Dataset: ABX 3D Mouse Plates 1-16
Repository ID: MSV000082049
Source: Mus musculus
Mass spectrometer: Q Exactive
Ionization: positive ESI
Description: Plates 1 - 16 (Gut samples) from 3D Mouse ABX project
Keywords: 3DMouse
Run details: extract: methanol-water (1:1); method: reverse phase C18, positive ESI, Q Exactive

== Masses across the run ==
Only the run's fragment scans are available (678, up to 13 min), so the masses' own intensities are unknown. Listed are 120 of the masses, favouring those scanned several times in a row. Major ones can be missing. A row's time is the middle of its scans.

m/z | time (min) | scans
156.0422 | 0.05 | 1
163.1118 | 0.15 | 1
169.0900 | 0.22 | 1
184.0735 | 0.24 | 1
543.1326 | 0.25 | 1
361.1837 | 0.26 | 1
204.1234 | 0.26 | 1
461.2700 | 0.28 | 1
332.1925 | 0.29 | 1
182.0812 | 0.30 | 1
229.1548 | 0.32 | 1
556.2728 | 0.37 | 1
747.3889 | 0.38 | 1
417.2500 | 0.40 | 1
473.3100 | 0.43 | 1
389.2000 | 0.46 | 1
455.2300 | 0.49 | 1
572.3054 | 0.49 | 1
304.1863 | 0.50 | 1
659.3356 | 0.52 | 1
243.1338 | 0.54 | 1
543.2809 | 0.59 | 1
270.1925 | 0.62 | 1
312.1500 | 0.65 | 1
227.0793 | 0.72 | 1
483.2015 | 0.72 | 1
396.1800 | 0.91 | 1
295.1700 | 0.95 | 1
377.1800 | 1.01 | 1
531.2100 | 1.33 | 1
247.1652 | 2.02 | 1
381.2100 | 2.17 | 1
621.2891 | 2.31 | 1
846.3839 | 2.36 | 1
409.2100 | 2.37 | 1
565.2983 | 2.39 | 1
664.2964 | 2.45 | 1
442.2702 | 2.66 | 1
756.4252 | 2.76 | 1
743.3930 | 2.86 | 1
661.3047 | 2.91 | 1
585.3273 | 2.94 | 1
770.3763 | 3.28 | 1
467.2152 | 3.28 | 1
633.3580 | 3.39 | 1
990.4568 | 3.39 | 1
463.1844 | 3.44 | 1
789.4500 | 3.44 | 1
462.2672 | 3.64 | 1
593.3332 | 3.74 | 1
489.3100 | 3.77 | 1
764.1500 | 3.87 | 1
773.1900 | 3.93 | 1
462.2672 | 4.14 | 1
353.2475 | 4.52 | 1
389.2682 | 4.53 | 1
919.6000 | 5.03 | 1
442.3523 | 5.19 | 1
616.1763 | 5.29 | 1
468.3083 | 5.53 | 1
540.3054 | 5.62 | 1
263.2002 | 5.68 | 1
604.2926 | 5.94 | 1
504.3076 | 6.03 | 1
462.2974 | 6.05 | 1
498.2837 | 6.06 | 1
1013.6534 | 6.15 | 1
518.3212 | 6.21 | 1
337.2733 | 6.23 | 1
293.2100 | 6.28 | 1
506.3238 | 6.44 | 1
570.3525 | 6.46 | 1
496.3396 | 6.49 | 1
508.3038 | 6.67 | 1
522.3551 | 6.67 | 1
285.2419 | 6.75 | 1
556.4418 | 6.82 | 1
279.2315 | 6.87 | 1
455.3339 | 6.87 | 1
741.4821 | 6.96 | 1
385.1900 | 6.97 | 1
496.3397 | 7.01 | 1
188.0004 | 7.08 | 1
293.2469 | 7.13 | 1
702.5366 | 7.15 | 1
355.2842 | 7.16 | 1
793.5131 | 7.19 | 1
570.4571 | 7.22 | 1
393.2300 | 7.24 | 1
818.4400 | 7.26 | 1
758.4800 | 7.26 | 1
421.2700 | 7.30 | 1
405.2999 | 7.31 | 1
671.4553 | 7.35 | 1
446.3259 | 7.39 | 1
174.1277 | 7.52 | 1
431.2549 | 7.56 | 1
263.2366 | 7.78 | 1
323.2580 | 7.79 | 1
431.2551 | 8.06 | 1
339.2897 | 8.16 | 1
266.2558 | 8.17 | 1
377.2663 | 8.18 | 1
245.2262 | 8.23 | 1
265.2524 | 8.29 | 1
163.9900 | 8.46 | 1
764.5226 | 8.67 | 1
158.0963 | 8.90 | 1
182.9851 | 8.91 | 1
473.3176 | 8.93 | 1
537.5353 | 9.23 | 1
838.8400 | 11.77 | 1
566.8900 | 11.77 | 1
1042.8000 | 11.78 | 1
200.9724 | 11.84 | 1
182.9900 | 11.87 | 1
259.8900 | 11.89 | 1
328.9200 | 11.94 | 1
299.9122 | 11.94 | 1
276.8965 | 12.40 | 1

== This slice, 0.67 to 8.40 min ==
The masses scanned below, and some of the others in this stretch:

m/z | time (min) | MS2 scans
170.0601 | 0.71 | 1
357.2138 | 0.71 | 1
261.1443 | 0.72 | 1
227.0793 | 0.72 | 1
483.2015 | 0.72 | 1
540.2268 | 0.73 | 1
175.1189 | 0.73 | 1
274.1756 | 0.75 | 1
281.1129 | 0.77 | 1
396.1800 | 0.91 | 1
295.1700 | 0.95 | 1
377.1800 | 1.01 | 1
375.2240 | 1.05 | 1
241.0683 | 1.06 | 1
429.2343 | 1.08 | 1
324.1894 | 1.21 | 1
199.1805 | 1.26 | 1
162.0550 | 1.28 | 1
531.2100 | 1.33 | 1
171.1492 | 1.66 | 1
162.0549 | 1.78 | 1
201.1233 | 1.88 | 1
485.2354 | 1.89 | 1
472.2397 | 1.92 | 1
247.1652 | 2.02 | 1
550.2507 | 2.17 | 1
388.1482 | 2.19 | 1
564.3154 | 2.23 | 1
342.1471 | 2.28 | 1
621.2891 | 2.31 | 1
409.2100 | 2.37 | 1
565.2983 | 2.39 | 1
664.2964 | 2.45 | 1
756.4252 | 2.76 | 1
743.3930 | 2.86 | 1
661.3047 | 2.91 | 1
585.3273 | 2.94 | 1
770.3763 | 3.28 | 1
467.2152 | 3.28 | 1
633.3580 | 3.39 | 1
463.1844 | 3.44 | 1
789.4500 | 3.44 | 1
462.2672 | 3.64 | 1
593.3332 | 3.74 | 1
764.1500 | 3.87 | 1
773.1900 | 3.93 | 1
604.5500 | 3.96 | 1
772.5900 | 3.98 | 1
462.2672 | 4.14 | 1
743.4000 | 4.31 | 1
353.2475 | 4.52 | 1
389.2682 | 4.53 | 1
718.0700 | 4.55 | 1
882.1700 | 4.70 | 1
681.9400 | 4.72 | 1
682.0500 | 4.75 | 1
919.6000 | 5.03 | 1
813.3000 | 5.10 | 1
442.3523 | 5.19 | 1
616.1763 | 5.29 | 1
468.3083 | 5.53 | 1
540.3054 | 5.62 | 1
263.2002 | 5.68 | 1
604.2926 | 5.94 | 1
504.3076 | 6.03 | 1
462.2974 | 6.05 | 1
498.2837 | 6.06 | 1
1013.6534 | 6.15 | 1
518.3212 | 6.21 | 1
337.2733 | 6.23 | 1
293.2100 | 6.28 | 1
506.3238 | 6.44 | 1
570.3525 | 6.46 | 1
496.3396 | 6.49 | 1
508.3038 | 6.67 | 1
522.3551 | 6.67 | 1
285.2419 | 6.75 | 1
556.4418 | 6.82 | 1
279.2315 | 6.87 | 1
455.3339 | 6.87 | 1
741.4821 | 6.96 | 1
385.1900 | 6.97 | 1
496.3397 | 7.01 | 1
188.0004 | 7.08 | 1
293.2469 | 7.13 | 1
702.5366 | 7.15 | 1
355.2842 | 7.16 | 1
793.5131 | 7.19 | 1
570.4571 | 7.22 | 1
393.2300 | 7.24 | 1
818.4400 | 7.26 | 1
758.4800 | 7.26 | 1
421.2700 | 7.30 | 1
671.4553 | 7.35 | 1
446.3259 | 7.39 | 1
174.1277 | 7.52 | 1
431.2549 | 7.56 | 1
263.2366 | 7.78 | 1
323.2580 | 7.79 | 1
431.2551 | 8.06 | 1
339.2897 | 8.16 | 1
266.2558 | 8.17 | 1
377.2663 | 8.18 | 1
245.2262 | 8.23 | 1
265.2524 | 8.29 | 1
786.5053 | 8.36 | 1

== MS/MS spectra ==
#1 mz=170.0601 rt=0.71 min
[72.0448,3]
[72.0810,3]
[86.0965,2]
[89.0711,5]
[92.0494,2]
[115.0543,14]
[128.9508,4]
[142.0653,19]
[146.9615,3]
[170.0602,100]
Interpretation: Composition C11H8NO+; not identified further. May be an in-source fragment.
Fragment ions:
115.0543 C9H7+
142.0653 C10H8N+
170.0602 precursor

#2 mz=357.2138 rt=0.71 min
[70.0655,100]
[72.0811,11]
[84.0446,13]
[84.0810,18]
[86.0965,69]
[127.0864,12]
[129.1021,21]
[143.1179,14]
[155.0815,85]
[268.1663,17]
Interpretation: C16H29N4O5+; most likely C16H28N4O5 as [M+H]+. No structure assigned. Class: Polypeptides.
Fragment ions:
70.0655 C4H8N+
72.0811 C4H10N+
84.0446 C4H6NO+
84.0810 C5H10N+
86.0965 C5H12N+
127.0864 C6H11N2O+
129.1021 C6H13N2O+
143.1179 C7H15N2O+
155.0815 C7H11N2O2+
268.1663 C13H22N3O3+
Possible structures for C16H28N4O5 [M+H]+ (probability):
CCC(C)C(NC(=O)CNC(=O)C1CCCN1)C(=O)NC(C)C(=O)O (in silico) (0.08)
CC(C)CC(NC(=O)CNC(=O)C1CCCN1)C(=O)NC(C)C(=O)O (in silico) (0.03)
something else (0.89)

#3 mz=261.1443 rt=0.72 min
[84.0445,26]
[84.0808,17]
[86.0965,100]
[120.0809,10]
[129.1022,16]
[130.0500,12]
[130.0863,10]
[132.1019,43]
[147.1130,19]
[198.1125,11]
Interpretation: [M+H]+ of C11H20N2O5. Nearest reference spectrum gamma-Glutamylleucine, CC(C)CC(NC(=O)CCC(N)C(=O)O)C(=O)O; the fit is partial, so an isomer is as likely. Belongs to Organic acids and derivatives / Carboxylic acids and derivatives.
Fragment ions:
84.0445 C4H6NO+
86.0965 C5H12N+
130.0500 C5H8NO3+
132.1019 C6H14NO2+
198.1125 C10H16NO3+

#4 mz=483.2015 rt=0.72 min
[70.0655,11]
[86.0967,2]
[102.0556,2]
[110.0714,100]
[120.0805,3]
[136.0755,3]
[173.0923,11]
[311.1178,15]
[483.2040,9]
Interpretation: C20H31N6O6S+; most likely C20H30N6O6S as [M+H]+. No structure assigned. Class: Carboxylic acids and derivatives.
Fragment ions:
70.0655 C4H8N+
110.0714 C5H8N3+
173.0923 C7H13N2O3+
311.1178 C13H19N4O3S+
483.2040 precursor
Possible structures for C20H30N6O6S [M+H]+ (probability):
CSCCC(NC(C)=O)C(=O)NC(Cc1cnc[nH]1)C(=O)N1CCCC1C(=O)NCC(=O)O (in silico) (0.23)
something else (0.77)

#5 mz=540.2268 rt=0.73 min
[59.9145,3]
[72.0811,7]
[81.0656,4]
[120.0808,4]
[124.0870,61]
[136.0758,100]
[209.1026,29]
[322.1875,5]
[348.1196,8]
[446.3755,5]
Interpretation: C23H34N5O10+; most likely C23H33N5O10 as [M+H]+. No structure assigned. Class: Polypeptides.
Fragment ions:
72.0811 C4H10N+
124.0870 C6H10N3+
136.0758 C8H10NO+
348.1196 C16H18N3O6+
Possible structures for C23H33N5O10 [M+H]+ (probability):
CC(C)C(NC(=O)C(Cc1ccc(O)cc1)NC(=O)C(CO)NC(=O)C(N)CC(=O)O)C(=O)NCC(=O)O (in silico) (0.16)
something else (0.84)

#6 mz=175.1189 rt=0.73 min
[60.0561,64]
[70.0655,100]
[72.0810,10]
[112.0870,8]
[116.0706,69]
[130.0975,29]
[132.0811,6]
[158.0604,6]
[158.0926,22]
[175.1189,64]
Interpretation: [M+H]+, C6H14N4O2, C(=N)(N)NCCCC(N)C(=O)O, Arginine [level 2]. (Organic acids and derivatives / Carboxylic acids and derivatives).
Fragment ions:
70.0655 C4H8N+
72.0810 C4H10N+
112.0870 C5H10N3+
116.0706 C5H10NO2+
130.0975 C5H12N3O+
158.0926 C6H12N3O2+
175.1189 precursor

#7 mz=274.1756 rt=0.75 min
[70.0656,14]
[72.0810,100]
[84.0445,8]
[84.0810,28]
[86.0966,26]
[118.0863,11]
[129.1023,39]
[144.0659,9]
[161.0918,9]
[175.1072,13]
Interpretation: C12H24N3O4+; most likely C12H23N3O4 as [M+H]+. No structure assigned.
Fragment ions:
70.0656 C4H8N+
72.0810 C4H10N+
84.0445 C4H6NO+
84.0810 C5H10N+
86.0966 C5H12N+
118.0863 C5H12NO2+
129.1023 C6H13N2O+
144.0659 C6H10NO3+
161.0918 C6H13N2O3+
175.1072 C7H15N2O3+

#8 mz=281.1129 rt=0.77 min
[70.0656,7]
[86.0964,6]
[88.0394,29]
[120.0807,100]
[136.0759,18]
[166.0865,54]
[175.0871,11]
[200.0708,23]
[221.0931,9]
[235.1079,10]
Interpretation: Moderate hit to Asp-Phe, NC(CC(=O)O)C(O)=NC(Cc1ccccc1)C(=O)O; C13H16N2O5 as [M+H]+. The formula is firmer than the structure. (Organic acids and derivatives / Carboxylic acids and derivatives).
Fragment ions:
88.0394 C3H6NO2+
120.0807 C8H10N+
166.0865 C9H12NO2+
175.0871 C10H11N2O+
200.0708 C12H10NO2+
221.0931 C11H13N2O3+
235.1079 C12H15N2O3+

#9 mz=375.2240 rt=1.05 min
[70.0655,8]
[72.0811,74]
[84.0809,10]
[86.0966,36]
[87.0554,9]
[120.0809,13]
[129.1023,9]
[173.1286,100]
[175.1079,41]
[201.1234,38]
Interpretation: C16H31N4O6+; most likely C16H30N4O6 as [M+H]+. No structure assigned.
Fragment ions:
70.0655 C4H8N+
72.0811 C4H10N+
84.0809 C5H10N+
86.0966 C5H12N+
87.0554 C3H7N2O+
120.0809 C8H10N+
129.1023 C6H13N2O+
173.1286 C8H17N2O2+
175.1079 C7H15N2O3+
201.1234 C9H17N2O3+
Possible structures for C16H30N4O6 [M+H]+ (probability):
CCC(C)C(NC(=O)C(N)CO)C(=O)NC(C(=O)NCC(=O)O)C(C)C (in silico) (0.07)
CC(C)CC(NC(=O)C(N)CO)C(=O)NC(C(=O)NCC(=O)O)C(C)C (in silico) (0.05)
something else (0.88)

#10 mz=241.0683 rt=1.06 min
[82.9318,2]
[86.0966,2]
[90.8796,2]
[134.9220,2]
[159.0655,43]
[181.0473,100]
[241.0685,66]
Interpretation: C9H14O6, seen as [M+Na]+; assigned to triacetin, CC(=O)OCC(COC(C)=O)OC(C)=O. Class: Glycerolipids.
Fragment ions:
159.0655 C7H11O4+
181.0473 C7H10NaO4+
241.0685 precursor
Possible structures for C9H14O6 [M+Na]+ (probability):
triacetin, CC(=O)OCC(COC(C)=O)OC(C)=O (0.96)
something else (0.04)

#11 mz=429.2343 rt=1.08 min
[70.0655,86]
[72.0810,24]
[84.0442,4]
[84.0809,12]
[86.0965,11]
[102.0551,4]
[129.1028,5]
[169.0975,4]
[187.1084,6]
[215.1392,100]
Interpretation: C19H33N4O7+; most likely C19H32N4O7 as [M+H]+. No structure assigned. Class: Polypeptides.
Fragment ions:
70.0655 C4H8N+
72.0810 C4H10N+
84.0442 C4H6NO+
84.0809 C5H10N+
86.0965 C5H12N+
102.0551 C4H8NO2+
129.1028 C6H13N2O+
187.1084 C8H15N2O3+
215.1392 C10H19N2O3+
Possible structures for C19H32N4O7 [M+H]+ (probability):
CC(C)C(N)C(=O)NC(CC(=O)O)C(=O)N1CCCC1C(=O)NC(C(=O)O)C(C)C (in silico) (0.22)
something else (0.78)

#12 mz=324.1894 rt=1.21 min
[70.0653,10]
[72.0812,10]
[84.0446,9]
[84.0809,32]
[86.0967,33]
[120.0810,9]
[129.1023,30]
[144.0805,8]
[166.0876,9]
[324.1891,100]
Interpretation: C14H27N3NaO4+; most likely C14H27N3O4 as [M+Na]+. No structure assigned. Another ion of the same compound would help confirm this.
Fragment ions:
70.0653 C4H8N+
72.0812 C4H10N+
84.0446 C4H6NO+
84.0809 C5H10N+
86.0967 C5H12N+
120.0810 C8H10N+
129.1023 C6H13N2O+
144.0805 C10H10N+
324.1891 precursor

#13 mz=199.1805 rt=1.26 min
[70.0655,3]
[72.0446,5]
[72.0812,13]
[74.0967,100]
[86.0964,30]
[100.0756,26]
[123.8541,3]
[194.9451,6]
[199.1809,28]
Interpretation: Composition C11H23N2O+; not identified further. Class: Organic carbonic acids and derivatives.
Fragment ions:
72.0446 C3H6NO+
72.0812 C4H10N+
74.0967 C4H12N+
86.0964 C5H12N+
100.0756 C5H10NO+
199.1809 precursor

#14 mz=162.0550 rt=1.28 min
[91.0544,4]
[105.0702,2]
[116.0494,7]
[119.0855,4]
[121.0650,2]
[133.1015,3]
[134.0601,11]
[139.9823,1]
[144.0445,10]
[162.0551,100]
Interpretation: C9H8NO2+; most likely C9H7NO2 as [M+H]+. No structure assigned.
Fragment ions:
91.0544 C7H7+
116.0494 C8H6N+
134.0601 C8H8NO+
144.0445 C9H6NO+
162.0551 precursor
Possible structures for C9H7NO2 [M+H]+ (probability):
3-hydroxy-1H-quinolin-2-one, O=c1[nH]c2ccccc2cc1O (0.12)
2,8-Quinolinediol, O=c1ccc2cccc(O)c2[nH]1 (0.07)
quinoline-2,6-diol, Oc1ccc2nc(O)ccc2c1 (0.06)
2,4-Quinolinediol, Oc1cc(O)c2ccccc2n1 (0.05)
something else (0.70)

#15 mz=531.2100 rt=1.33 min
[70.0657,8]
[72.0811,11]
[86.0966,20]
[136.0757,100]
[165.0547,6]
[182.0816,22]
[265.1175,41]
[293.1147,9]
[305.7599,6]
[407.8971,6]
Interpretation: C25H31N4O9+; most likely C25H30N4O9 as [M+H]+. No structure assigned.
Fragment ions:
70.0657 C4H8N+
72.0811 C4H10N+
86.0966 C5H12N+
136.0757 C8H10NO+
165.0547 C9H9O3+
182.0816 C9H12NO3+
265.1175 C13H17N2O4+
Possible structures for C25H30N4O9 [M+H]+ (probability):
NC(Cc1ccc(O)cc1)C(=O)NC(CCC(=O)O)C(=O)NC(Cc1ccc(O)cc1)C(=O)NCC(=O)O (in silico) (0.17)
something else (0.83)

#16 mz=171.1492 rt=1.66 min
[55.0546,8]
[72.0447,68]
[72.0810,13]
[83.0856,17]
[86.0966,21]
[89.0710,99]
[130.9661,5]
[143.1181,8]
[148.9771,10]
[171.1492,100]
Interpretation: C9H19N2O+; most likely C9H18N2O as [M+H]+. No structure assigned.
Fragment ions:
55.0546 C4H7+
72.0447 C3H6NO+
72.0810 C4H10N+
83.0856 C6H11+
86.0966 C5H12N+
89.0710 C3H9N2O+
143.1181 C7H15N2O+
171.1492 precursor
Possible structures for C9H18N2O [M+H]+ (probability):
3-Cyclohexyl-1,1-dimethylurea, CN(C)C(=O)NC1CCCCC1 (0.29)
something else (0.71)

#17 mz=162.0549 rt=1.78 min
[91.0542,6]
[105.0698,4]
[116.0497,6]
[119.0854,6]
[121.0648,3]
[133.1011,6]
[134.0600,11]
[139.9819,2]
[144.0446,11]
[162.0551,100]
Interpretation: C9H8NO2+; most likely C9H7NO2 as [M+H]+. No structure assigned.
Fragment ions:
91.0542 C7H7+
116.0497 C8H6N+
134.0600 C8H8NO+
144.0446 C9H6NO+
162.0551 precursor
Possible structures for C9H7NO2 [M+H]+ (probability):
3-hydroxy-1H-quinolin-2-one, O=c1[nH]c2ccccc2cc1O (0.12)
2,8-Quinolinediol, O=c1ccc2cccc(O)c2[nH]1 (0.07)
quinoline-2,6-diol, Oc1ccc2nc(O)ccc2c1 (0.06)
2,4-Quinolinediol, Oc1cc(O)c2ccccc2n1 (0.05)
something else (0.70)

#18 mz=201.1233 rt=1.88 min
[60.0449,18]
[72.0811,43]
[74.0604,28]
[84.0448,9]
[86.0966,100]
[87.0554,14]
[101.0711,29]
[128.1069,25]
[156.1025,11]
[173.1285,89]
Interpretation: Composition C9H17N2O3+; not identified further. Class: Carboxylic acids and derivatives.
Fragment ions:
60.0449 C2H6NO+
72.0811 C4H10N+
74.0604 C3H8NO+
84.0448 C4H6NO+
86.0966 C5H12N+
87.0554 C3H7N2O+
101.0711 C4H9N2O+
128.1069 C7H14NO+
156.1025 C8H14NO2+
173.1285 C8H17N2O2+

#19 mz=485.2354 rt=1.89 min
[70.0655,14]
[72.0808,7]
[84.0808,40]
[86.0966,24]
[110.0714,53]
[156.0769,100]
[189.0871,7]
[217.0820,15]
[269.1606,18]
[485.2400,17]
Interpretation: C20H33N6O8+; most likely C20H32N6O8 as [M+H]+. No structure assigned. Class: Polypeptides.
Fragment ions:
70.0655 C4H8N+
72.0808 C4H10N+
84.0808 C5H10N+
86.0966 C5H12N+
110.0714 C5H8N3+
156.0769 C6H10N3O2+
189.0871 C7H13N2O4+
217.0820 C8H13N2O5+
485.2400 precursor
Possible structures for C20H32N6O8 [M+H]+ (probability):
CC(C)CC(NC(=O)C(CCC(=O)O)NC(=O)C(N)CO)C(=O)NC(Cc1cnc[nH]1)C(=O)O (in silico) (0.09)
CCC(C)C(NC(=O)C(CCC(=O)O)NC(=O)C(N)CO)C(=O)NC(Cc1cnc[nH]1)C(=O)O (in silico) (0.08)
something else (0.83)

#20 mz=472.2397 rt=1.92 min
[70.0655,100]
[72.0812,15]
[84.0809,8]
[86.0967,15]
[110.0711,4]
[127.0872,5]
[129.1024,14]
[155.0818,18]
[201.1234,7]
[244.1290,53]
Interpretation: C20H34N5O8+; most likely C20H33N5O8 as [M+H]+. No structure assigned.
Fragment ions:
70.0655 C4H8N+
72.0812 C4H10N+
84.0809 C5H10N+
86.0967 C5H12N+
110.0711 C5H8N3+
127.0872 C6H11N2O+
129.1024 C6H13N2O+
155.0818 C7H11N2O2+
201.1234 C9H17N2O3+
244.1290 C10H18N3O4+

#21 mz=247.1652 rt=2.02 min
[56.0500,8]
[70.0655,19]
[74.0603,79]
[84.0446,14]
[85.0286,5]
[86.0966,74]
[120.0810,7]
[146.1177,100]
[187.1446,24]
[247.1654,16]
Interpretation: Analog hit: Thr-Ile | CCC(C)C(NC(=O)C(N)C(C)O)C(=O)O | [M+H]+ | delta +14.0157 | +CH2. Ion C11H23N2O4+, neutral C11H22N2O4. Reads as one more CH2 (methylated form or homolog). The scaffold is a hypothesis.
Fragment ions:
56.0500 C3H6N+
70.0655 C4H8N+
74.0603 C3H8NO+
84.0446 C4H6NO+
86.0966 C5H12N+
120.0810 C8H10N+
146.1177 C7H16NO2+
187.1446 C9H19N2O2+
247.1654 precursor

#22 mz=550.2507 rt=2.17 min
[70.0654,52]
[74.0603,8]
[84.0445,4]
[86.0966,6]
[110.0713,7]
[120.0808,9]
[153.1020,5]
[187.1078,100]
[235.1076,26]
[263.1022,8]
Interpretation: Composition C25H36N5O9+; not identified further. Class: Polypeptides.
Fragment ions:
70.0654 C4H8N+
74.0603 C3H8NO+
84.0445 C4H6NO+
86.0966 C5H12N+
110.0713 C5H8N3+
120.0808 C8H10N+
153.1020 C8H13N2O+
187.1078 C8H15N2O3+
235.1076 C12H15N2O3+
263.1022 C13H15N2O4+

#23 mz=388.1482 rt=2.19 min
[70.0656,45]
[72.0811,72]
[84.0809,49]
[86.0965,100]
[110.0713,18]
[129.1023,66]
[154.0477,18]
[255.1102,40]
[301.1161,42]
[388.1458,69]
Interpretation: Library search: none. Tentative formulas, best first: C17H23N3NaO6+ 0.28; C13H27ClN3O8+ 0.08. Low-mass fragments fit 129.1023 C6H13N2O+, 110.0713 C5H8N3+, 86.0965 C5H12N+, 84.0809 C5H10N+, 72.0811 C4H10N+, 70.0656 C4H8N+. Often a marker: 110.0713 (histidine immonium), 86.0965 (leucine or isoleucine immonium), 84.0809 (lysine or pipecolate immonium); isomers are possible.

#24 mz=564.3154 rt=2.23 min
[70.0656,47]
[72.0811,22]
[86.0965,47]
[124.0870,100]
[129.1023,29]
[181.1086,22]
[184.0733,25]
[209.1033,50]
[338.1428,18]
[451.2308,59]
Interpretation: Best ion formula, uncertain: C26H42N7O7+. Another ion of the same compound would help confirm this.
Fragment ions:
70.0656 C4H8N+
72.0811 C4H10N+
86.0965 C5H12N+
124.0870 C6H10N3+
129.1023 C6H13N2O+
181.1086 C8H13N4O+
209.1033 C9H13N4O2+
338.1428 C9H20N7O7+
451.2308 C20H31N6O6+

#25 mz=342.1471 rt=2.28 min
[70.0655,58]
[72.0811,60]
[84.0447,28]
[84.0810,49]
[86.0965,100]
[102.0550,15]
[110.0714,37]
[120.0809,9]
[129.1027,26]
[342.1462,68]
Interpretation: C13H25N3NaO4S+; most likely C13H25N3O4S as [M+Na]+. No structure assigned. Another ion of the same compound would help confirm this.
Fragment ions:
70.0655 C4H8N+
72.0811 C4H10N+
84.0447 C4H6NO+
84.0810 C5H10N+
86.0965 C5H12N+
102.0550 C4H8NO2+
110.0714 C5H8N3+
120.0809 C8H10N+
129.1027 C6H13N2O+
342.1462 precursor

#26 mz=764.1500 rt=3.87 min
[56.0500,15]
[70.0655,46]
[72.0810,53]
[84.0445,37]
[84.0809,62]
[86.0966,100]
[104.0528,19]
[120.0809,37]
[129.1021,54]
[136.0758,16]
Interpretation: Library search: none. No formula scored well. Low-mass fragments fit 136.0758 C8H10NO+, 129.1021 C6H13N2O+, 120.0809 C8H10N+, 86.0966 C5H12N+, 84.0809 C5H10N+, 84.0445 C4H6NO+, 72.0810 C4H10N+, 70.0655 C4H8N+, 56.0500 C3H6N+. Often a marker: 136.0758 (tyrosine immonium), 120.0809 (phenylalanine immonium), 86.0966 (leucine or isoleucine immonium); isomers are possible.

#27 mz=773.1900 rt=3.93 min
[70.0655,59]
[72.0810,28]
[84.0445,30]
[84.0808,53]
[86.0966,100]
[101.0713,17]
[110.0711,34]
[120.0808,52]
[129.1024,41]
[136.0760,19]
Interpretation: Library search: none. No formula scored well. Low-mass fragments fit 136.0760 C8H10NO+, 129.1024 C6H13N2O+, 120.0808 C8H10N+, 110.0711 C5H8N3+, 101.0713 C4H9N2O+, 86.0966 C5H12N+, 84.0808 C5H10N+, 84.0445 C4H6NO+, 72.0810 C4H10N+, 70.0655 C4H8N+. Often a marker: 136.0760 (tyrosine immonium), 120.0808 (phenylalanine immonium), 110.0711 (histidine immonium); isomers are possible.

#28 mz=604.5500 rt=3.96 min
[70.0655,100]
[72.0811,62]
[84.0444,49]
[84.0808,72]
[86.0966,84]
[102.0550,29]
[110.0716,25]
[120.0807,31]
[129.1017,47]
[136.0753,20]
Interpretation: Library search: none. Tentative formulas, best first: C35H74NO6+ 0.61. Low-mass fragments fit 120.0807 C8H10N+, 102.0550 C4H8NO2+, 86.0966 C5H12N+, 84.0808 C5H10N+, 84.0444 C4H6NO+, 72.0811 C4H10N+, 70.0655 C4H8N+. Often a marker: 120.0807 (phenylalanine immonium), 86.0966 (leucine or isoleucine immonium), 84.0808 (lysine or pipecolate immonium); isomers are possible.

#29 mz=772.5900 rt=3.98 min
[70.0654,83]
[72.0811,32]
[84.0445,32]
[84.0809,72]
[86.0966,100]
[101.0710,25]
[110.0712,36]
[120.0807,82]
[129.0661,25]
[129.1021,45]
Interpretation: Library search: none. No formula scored well. Low-mass fragments fit 129.1021 C6H13N2O+, 129.0661 C5H9N2O2+, 120.0807 C8H10N+, 110.0712 C5H8N3+, 101.0710 C4H9N2O+, 86.0966 C5H12N+, 84.0809 C5H10N+, 84.0445 C4H6NO+, 72.0811 C4H10N+, 70.0654 C4H8N+. Often a marker: 120.0807 (phenylalanine immonium), 110.0712 (histidine immonium), 86.0966 (leucine or isoleucine immonium); isomers are possible.

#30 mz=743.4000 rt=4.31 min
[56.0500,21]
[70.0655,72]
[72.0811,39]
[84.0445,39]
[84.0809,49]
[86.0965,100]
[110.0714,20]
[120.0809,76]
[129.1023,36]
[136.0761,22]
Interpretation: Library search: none. No formula scored well. Low-mass fragments fit 136.0761 C8H10NO+, 129.1023 C6H13N2O+, 120.0809 C8H10N+, 110.0714 C5H8N3+, 86.0965 C5H12N+, 84.0809 C5H10N+, 84.0445 C4H6NO+, 72.0811 C4H10N+, 70.0655 C4H8N+, 56.0500 C3H6N+. Often a marker: 136.0761 (tyrosine immonium), 120.0809 (phenylalanine immonium), 110.0714 (histidine immonium); isomers are possible.

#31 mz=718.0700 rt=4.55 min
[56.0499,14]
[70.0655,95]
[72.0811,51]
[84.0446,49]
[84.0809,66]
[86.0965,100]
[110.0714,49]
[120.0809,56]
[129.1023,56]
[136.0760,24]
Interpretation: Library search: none. No formula scored well. Low-mass fragments fit 136.0760 C8H10NO+, 129.1023 C6H13N2O+, 120.0809 C8H10N+, 110.0714 C5H8N3+, 86.0965 C5H12N+, 84.0809 C5H10N+, 84.0446 C4H6NO+, 72.0811 C4H10N+, 70.0655 C4H8N+, 56.0499 C3H6N+. Often a marker: 136.0760 (tyrosine immonium), 120.0809 (phenylalanine immonium), 110.0714 (histidine immonium); isomers are possible.

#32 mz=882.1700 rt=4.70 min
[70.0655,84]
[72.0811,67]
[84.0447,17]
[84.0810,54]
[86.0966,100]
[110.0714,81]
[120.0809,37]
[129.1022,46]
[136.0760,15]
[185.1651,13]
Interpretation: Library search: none. No formula scored well. Low-mass fragments fit 136.0760 C8H10NO+, 129.1022 C6H13N2O+, 120.0809 C8H10N+, 110.0714 C5H8N3+, 86.0966 C5H12N+, 84.0810 C5H10N+, 84.0447 C4H6NO+, 72.0811 C4H10N+, 70.0655 C4H8N+. Often a marker: 136.0760 (tyrosine immonium), 120.0809 (phenylalanine immonium), 110.0714 (histidine immonium); isomers are possible.

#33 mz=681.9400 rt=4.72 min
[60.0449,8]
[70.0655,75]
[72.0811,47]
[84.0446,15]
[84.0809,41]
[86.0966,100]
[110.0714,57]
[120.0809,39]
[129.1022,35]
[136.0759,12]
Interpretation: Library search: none. No formula scored well. Low-mass fragments fit 136.0759 C8H10NO+, 129.1022 C6H13N2O+, 120.0809 C8H10N+, 110.0714 C5H8N3+, 86.0966 C5H12N+, 84.0809 C5H10N+, 84.0446 C4H6NO+, 72.0811 C4H10N+, 70.0655 C4H8N+, 60.0449 C2H6NO+. Often a marker: 120.0809 (phenylalanine immonium), 110.0714 (histidine immonium), 86.0966 (leucine or isoleucine immonium); isomers are possible.

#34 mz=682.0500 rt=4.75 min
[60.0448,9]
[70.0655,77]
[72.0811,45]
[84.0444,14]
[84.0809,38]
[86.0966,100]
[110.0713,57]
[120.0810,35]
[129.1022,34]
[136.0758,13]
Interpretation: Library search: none. No formula scored well. Low-mass fragments fit 136.0758 C8H10NO+, 129.1022 C6H13N2O+, 120.0810 C8H10N+, 110.0713 C5H8N3+, 86.0966 C5H12N+, 84.0809 C5H10N+, 84.0444 C4H6NO+, 72.0811 C4H10N+, 70.0655 C4H8N+, 60.0448 C2H6NO+. Often a marker: 120.0810 (phenylalanine immonium), 110.0713 (histidine immonium), 86.0966 (leucine or isoleucine immonium); isomers are possible.

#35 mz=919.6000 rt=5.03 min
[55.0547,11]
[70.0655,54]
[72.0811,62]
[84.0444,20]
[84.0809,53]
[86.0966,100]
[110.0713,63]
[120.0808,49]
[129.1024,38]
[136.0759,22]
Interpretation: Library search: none. No formula scored well. Low-mass fragments fit 136.0759 C8H10NO+, 129.1024 C6H13N2O+, 120.0808 C8H10N+, 110.0713 C5H8N3+, 86.0966 C5H12N+, 84.0809 C5H10N+, 84.0444 C4H6NO+, 72.0811 C4H10N+, 70.0655 C4H8N+, 55.0547 C4H7+. Often a marker: 136.0759 (tyrosine immonium), 120.0808 (phenylalanine immonium), 110.0713 (histidine immonium); isomers are possible.

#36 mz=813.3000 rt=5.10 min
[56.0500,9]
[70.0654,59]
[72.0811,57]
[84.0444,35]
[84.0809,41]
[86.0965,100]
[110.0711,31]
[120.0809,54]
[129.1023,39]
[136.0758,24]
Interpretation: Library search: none. No formula scored well. Low-mass fragments fit 136.0758 C8H10NO+, 129.1023 C6H13N2O+, 120.0809 C8H10N+, 110.0711 C5H8N3+, 86.0965 C5H12N+, 84.0809 C5H10N+, 84.0444 C4H6NO+, 72.0811 C4H10N+, 70.0654 C4H8N+, 56.0500 C3H6N+. Often a marker: 136.0758 (tyrosine immonium), 120.0809 (phenylalanine immonium), 110.0711 (histidine immonium); isomers are possible.

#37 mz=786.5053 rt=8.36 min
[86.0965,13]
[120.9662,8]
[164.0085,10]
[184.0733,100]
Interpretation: Best ion formula, uncertain: C43H74NNaO8P+. Class: Glycerophospholipids.
Fragment ions:
86.0965 C5H12N+
164.0085 C2H8NNaO4P+

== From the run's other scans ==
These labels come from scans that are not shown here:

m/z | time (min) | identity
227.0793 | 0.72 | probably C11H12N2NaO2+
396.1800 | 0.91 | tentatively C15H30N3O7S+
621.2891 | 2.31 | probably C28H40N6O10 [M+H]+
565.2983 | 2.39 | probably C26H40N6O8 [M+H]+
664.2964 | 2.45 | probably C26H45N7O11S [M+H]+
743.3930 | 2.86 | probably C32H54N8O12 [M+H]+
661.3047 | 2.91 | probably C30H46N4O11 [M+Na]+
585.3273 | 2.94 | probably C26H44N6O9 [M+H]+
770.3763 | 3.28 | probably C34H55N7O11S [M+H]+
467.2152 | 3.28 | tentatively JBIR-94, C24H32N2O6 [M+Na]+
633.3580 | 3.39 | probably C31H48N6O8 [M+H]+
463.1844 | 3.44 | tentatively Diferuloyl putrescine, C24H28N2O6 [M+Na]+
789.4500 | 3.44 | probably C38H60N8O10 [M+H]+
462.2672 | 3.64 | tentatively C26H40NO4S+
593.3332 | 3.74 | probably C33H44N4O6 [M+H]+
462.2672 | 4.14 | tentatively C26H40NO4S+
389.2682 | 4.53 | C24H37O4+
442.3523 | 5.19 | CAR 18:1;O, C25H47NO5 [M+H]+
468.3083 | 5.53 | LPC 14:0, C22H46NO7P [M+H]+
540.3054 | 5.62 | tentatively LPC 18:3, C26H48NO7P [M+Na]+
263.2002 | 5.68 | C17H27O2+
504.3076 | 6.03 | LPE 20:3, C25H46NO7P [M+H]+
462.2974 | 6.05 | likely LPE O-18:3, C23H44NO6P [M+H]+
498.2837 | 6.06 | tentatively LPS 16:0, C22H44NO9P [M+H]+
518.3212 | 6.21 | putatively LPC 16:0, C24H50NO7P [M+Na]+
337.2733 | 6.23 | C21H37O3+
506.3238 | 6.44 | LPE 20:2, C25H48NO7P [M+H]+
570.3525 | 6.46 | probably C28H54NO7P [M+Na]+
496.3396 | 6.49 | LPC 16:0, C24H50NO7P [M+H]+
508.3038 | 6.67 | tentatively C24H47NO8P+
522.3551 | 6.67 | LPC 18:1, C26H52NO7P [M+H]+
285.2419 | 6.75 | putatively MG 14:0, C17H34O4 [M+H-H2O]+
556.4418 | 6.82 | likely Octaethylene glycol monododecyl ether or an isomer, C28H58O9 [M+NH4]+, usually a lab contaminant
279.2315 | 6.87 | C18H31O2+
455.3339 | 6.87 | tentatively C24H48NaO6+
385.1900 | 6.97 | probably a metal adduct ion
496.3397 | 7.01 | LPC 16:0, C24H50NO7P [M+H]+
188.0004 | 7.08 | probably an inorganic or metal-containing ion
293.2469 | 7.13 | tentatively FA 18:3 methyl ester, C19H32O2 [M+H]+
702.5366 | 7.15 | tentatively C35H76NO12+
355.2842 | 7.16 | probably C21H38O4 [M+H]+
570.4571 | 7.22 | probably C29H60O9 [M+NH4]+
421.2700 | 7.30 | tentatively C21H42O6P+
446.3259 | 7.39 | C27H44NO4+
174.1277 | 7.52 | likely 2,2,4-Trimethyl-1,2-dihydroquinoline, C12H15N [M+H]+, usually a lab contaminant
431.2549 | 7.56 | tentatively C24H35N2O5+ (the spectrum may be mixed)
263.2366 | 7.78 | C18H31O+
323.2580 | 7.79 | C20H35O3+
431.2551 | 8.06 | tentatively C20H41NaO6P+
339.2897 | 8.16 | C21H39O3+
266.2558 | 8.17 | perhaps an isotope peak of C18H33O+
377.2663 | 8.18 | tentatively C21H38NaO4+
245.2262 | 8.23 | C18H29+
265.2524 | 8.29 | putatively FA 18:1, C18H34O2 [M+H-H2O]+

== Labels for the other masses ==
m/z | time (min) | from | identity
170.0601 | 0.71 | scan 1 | C11H8NO+
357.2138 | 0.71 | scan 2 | probably C16H28N4O5 [M+H]+
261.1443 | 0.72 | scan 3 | tentatively gamma-Glutamylleucine or an isomer, C11H20N2O5 [M+H]+
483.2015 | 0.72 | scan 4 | probably C20H30N6O6S [M+H]+
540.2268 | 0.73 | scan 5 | probably C23H33N5O10 [M+H]+
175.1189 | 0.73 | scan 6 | putatively Arginine, C6H14N4O2 [M+H]+
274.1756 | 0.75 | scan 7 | probably C12H23N3O4 [M+H]+
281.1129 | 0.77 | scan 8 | tentatively Asp-Phe or an isomer, C13H16N2O5 [M+H]+
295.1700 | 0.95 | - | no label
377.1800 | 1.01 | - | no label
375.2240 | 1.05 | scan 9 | probably C16H30N4O6 [M+H]+
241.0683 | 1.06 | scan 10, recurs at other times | triacetin, C9H14O6 [M+Na]+ (perhaps background, or a peak's tail)
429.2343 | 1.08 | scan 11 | probably C19H32N4O7 [M+H]+
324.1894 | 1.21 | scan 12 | probably C14H27N3O4 [M+Na]+
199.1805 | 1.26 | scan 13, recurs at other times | C11H23N2O+ (perhaps background, or a peak's tail)
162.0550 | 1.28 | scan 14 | probably C9H7NO2 [M+H]+
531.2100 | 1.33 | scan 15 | probably C25H30N4O9 [M+H]+
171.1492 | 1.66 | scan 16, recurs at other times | probably C9H18N2O [M+H]+ (perhaps background, or a peak's tail)
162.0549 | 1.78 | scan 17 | probably C9H7NO2 [M+H]+
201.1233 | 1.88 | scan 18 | C9H17N2O3+
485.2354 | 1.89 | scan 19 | probably C20H32N6O8 [M+H]+
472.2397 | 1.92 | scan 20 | probably C20H33N5O8 [M+H]+
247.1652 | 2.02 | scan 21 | probably C11H22N2O4 [M+H]+
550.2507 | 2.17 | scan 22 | C25H36N5O9+
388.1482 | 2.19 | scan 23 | no label
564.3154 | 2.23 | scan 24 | tentatively C26H42N7O7+
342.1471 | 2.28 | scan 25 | probably C13H25N3O4S [M+Na]+
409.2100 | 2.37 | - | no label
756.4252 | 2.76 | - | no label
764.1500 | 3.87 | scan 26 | no label
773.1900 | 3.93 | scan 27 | no label
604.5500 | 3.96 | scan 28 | no label
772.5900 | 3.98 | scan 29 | no label
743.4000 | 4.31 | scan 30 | no label
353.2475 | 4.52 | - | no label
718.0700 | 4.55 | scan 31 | no label
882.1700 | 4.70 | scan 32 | no label
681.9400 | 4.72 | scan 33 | no label
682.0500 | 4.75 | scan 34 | no label
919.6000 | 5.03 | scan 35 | no label
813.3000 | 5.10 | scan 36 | no label
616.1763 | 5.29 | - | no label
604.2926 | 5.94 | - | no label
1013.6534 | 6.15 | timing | probably [2M+Na]+ of the molecule that gives 518.3212 (putatively LPC 16:0)
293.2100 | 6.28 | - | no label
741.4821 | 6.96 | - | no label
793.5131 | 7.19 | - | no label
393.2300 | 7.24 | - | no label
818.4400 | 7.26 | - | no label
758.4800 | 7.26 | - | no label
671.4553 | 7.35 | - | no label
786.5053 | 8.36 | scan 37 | tentatively C43H74NNaO8P+

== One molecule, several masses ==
- At 6.21 min, 2 masses probably come from one molecule, putatively LPC 16:0 (C24H50NO7P): 518.3212 [M+Na]+ and 1013.6534 [2M+Na]+.